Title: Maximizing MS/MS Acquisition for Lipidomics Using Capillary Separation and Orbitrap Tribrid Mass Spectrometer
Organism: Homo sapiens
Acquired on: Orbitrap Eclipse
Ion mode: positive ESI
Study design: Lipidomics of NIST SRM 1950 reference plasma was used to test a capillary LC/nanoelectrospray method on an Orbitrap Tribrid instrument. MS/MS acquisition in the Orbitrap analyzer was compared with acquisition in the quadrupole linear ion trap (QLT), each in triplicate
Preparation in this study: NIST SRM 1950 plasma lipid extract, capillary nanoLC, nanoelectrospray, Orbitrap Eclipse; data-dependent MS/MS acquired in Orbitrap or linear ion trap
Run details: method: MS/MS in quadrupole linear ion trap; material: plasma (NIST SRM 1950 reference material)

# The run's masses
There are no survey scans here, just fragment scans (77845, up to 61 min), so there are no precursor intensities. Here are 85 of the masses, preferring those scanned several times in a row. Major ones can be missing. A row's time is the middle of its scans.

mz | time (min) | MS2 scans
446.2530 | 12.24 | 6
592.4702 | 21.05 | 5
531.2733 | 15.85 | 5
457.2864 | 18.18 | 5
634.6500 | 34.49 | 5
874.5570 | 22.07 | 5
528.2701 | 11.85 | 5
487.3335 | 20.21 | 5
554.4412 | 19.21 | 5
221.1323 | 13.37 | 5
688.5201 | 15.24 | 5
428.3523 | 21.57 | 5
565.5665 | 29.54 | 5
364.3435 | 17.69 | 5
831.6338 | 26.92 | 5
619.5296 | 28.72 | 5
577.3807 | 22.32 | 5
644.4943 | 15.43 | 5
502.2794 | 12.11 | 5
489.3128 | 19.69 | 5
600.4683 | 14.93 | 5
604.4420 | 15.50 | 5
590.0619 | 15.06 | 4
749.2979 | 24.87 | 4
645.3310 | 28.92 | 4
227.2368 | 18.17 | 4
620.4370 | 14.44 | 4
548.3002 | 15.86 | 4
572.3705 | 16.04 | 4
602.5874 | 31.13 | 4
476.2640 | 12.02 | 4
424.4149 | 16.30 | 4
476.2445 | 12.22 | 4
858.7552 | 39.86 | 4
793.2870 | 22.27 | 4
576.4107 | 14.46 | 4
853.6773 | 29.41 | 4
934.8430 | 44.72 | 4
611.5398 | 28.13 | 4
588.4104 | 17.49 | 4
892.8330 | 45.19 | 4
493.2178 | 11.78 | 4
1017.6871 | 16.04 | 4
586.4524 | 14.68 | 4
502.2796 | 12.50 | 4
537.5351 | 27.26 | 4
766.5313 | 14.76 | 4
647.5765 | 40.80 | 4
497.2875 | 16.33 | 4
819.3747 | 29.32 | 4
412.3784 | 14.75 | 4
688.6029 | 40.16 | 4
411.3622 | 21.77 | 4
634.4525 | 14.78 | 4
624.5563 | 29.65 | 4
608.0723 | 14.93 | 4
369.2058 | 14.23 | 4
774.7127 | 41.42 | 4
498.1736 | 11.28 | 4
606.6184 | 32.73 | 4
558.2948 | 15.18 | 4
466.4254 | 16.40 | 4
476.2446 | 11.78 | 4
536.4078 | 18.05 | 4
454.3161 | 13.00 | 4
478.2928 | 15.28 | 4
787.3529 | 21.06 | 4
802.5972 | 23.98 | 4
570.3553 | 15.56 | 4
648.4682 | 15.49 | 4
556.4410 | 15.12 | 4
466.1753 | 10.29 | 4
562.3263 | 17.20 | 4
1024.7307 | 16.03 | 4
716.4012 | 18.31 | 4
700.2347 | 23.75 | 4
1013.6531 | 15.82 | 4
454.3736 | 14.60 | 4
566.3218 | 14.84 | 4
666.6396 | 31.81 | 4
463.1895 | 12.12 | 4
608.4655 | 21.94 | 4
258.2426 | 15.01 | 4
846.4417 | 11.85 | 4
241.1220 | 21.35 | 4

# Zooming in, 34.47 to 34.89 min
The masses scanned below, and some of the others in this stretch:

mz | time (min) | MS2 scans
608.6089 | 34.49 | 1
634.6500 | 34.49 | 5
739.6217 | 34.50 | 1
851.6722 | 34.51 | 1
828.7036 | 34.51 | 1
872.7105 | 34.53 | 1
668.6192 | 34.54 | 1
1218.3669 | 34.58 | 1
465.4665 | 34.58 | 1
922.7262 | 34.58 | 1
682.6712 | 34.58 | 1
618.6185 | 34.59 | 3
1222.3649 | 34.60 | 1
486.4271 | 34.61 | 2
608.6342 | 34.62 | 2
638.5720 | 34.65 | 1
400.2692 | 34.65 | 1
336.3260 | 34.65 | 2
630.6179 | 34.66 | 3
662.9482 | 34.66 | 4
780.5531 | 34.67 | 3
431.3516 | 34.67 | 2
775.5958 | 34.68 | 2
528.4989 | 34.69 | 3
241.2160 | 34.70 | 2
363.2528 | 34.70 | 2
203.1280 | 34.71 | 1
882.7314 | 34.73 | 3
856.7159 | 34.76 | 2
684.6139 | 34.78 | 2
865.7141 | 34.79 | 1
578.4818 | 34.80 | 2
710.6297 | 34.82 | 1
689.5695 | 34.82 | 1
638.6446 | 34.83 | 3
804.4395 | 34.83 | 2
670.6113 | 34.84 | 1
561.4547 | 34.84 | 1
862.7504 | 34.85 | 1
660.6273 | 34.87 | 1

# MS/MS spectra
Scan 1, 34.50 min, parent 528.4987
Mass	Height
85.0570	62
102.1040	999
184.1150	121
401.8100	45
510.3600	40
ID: Best ion formula, uncertain: C32H66NO4+. (p = 0.57)

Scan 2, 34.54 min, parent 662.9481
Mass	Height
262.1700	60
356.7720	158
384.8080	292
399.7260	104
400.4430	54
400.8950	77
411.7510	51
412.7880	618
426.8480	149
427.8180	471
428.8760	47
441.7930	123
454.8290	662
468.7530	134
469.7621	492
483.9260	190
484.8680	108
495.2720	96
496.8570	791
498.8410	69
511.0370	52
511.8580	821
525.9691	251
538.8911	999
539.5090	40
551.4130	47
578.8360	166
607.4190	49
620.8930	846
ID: Likely inorganic or metal-containing ion. (p = 0.65)

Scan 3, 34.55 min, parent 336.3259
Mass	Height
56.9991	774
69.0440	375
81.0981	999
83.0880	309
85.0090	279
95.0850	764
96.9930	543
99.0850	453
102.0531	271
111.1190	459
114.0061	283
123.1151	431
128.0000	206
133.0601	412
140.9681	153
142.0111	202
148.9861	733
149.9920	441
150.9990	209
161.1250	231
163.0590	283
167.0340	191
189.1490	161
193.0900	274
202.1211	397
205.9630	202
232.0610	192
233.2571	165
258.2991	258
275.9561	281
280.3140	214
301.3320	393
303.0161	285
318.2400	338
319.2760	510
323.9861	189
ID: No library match. No confident formula.

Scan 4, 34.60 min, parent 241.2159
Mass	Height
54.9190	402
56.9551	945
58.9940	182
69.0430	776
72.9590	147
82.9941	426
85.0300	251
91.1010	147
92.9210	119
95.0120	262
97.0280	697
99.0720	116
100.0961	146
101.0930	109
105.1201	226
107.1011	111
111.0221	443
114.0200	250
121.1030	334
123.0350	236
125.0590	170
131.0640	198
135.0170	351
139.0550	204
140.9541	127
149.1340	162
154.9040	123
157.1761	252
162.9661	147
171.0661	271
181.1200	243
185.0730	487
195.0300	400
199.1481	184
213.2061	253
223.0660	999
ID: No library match. No confident formula.

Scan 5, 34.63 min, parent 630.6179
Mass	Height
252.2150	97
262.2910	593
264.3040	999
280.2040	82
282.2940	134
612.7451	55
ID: Best ion formula, uncertain: C42H80NO2+. A better scan would help confirm this. Much of the strong signal is not assigned to this ion.

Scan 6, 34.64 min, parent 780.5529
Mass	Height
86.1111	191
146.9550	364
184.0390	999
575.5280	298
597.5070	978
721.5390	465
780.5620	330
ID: A weak lead: PC 36:5, C44H79NO8P, [M]+. A better scan would help confirm this. (p = 0.64).
Assigned peaks: 721.5390 C42H76NO6P+• | 184.0390 C11H6NO2+

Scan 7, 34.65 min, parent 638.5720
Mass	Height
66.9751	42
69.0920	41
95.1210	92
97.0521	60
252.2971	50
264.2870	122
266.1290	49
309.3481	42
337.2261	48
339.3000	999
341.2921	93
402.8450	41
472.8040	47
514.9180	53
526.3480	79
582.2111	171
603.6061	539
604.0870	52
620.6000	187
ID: Best ion formula, uncertain: C39H76NO5+. A better scan would help confirm this. Much of the strong signal is not assigned to this ion.

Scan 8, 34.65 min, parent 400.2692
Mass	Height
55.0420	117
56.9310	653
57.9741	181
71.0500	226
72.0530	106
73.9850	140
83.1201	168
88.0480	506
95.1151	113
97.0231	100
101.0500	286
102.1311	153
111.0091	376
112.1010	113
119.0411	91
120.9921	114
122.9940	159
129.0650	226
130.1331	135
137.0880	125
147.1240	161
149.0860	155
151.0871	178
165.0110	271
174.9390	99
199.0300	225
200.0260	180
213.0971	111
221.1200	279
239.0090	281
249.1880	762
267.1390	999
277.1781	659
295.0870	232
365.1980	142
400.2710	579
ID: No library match. No confident formula.

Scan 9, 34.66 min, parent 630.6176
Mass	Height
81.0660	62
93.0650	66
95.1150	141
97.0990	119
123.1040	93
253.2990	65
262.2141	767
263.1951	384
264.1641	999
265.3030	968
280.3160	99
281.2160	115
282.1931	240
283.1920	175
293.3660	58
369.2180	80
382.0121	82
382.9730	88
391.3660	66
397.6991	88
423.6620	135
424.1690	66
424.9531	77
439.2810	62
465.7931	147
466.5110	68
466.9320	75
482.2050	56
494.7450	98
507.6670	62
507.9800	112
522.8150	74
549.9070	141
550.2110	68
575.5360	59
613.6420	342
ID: Best ion formula, uncertain: C42H80NO2+. A better scan would help confirm this. Much of the strong signal is not assigned to this ion.

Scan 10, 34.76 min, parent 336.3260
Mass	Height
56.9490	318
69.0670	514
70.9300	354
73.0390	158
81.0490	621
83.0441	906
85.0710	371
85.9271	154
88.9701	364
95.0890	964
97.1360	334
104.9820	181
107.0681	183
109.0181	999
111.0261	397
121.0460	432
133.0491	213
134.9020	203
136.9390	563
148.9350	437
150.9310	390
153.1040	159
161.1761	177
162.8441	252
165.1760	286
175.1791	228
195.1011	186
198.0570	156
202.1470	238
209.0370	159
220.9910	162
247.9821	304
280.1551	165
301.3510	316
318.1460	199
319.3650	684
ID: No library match. No confident formula.

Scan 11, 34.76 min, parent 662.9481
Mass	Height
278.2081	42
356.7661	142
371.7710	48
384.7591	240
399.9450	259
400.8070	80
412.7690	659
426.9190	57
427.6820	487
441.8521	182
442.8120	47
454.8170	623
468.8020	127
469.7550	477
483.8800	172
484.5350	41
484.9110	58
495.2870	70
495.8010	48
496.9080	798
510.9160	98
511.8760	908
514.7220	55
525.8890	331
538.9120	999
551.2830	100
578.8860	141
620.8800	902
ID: Likely inorganic or metal-containing ion. (p = 0.65)

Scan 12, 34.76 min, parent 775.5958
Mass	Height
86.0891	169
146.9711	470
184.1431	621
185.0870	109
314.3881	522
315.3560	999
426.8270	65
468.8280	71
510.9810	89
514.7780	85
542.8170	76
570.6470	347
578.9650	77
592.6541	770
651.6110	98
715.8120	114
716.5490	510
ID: Best ion formula, uncertain: C42H84N2O8P+.

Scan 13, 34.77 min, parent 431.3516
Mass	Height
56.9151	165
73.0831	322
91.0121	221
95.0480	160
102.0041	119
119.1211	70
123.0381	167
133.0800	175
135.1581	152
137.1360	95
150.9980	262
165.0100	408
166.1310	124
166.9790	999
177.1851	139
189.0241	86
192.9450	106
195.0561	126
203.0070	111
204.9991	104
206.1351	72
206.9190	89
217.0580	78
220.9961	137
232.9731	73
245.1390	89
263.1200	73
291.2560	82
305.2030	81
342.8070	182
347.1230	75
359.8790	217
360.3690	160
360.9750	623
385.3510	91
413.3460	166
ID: Best ion formula, uncertain: C28H47O3+. Much of the strong signal is not assigned to this ion.

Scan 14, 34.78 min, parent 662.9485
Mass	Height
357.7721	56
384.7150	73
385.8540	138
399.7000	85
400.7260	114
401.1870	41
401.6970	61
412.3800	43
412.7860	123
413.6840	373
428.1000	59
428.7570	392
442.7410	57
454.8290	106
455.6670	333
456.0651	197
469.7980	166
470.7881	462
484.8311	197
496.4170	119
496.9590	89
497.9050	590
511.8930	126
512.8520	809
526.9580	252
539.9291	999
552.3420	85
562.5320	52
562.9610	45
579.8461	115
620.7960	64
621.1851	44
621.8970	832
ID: Likely inorganic or metal-containing ion. (p = 0.65)

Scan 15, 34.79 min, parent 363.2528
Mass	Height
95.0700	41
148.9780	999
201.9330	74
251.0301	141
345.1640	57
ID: The ion is C22H35O4+. A better scan would help confirm this. Much of the strong signal is not assigned to this ion.

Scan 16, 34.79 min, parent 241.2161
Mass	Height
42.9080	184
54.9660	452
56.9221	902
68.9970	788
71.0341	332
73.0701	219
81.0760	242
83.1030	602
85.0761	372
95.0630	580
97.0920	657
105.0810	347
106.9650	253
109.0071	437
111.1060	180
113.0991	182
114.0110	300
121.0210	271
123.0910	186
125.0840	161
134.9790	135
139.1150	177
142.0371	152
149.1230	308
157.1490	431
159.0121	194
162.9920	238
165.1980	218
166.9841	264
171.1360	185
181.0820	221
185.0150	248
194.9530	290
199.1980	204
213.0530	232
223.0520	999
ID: Best ion formula, uncertain: C15H29O2+. Much of the strong signal is not assigned to this ion.

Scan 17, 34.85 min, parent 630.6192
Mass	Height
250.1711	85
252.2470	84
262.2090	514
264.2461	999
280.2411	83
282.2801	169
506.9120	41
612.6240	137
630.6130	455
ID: Best ion formula, uncertain: C42H80NO2+. Another ion of the same compound would help confirm this.

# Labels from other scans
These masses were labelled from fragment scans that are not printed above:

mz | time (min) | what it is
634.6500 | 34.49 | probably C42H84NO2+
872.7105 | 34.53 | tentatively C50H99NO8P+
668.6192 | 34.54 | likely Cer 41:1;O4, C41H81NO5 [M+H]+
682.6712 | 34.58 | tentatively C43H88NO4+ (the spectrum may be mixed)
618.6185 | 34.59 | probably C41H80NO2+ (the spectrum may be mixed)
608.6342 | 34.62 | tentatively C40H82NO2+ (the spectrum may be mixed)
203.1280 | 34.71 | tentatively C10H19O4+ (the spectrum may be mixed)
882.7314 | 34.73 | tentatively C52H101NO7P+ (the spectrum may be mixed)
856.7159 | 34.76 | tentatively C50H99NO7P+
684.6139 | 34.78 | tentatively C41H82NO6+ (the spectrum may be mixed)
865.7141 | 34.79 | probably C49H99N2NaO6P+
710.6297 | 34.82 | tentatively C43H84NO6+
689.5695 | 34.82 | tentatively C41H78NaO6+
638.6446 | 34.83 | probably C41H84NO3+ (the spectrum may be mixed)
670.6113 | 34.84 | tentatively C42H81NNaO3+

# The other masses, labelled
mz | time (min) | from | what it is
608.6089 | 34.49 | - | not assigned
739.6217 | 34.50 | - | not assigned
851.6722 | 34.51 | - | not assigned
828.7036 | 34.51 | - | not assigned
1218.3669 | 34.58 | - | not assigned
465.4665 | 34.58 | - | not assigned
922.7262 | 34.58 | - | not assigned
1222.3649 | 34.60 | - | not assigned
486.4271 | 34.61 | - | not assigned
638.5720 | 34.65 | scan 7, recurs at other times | tentatively C39H76NO5+ (the spectrum may be mixed) (perhaps background, or a peak's tail)
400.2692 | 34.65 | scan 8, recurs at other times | not assigned (perhaps background, or a peak's tail)
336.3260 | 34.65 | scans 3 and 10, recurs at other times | not assigned (perhaps background, or a peak's tail)
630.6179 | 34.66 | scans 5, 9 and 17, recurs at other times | tentatively C42H80NO2+ (the spectrum may be mixed) (perhaps background, or a peak's tail)
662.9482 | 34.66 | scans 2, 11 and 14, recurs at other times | probably an inorganic or metal-containing ion (perhaps background, or a peak's tail)
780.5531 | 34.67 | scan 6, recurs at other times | tentatively PC 36:5, C44H79NO8P [M]+ (perhaps background, or a peak's tail)
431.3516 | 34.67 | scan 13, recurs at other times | tentatively C28H47O3+ (the spectrum may be mixed) (perhaps background, or a peak's tail)
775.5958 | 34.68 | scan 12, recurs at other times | tentatively C42H84N2O8P+ (perhaps background, or a peak's tail)
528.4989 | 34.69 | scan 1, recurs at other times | tentatively C32H66NO4+ (perhaps background, or a peak's tail)
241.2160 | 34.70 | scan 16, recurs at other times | tentatively C15H29O2+ (the spectrum may be mixed) (perhaps background, or a peak's tail)
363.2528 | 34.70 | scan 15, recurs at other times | probably C22H35O4+ (the spectrum may be mixed) (perhaps background, or a peak's tail)
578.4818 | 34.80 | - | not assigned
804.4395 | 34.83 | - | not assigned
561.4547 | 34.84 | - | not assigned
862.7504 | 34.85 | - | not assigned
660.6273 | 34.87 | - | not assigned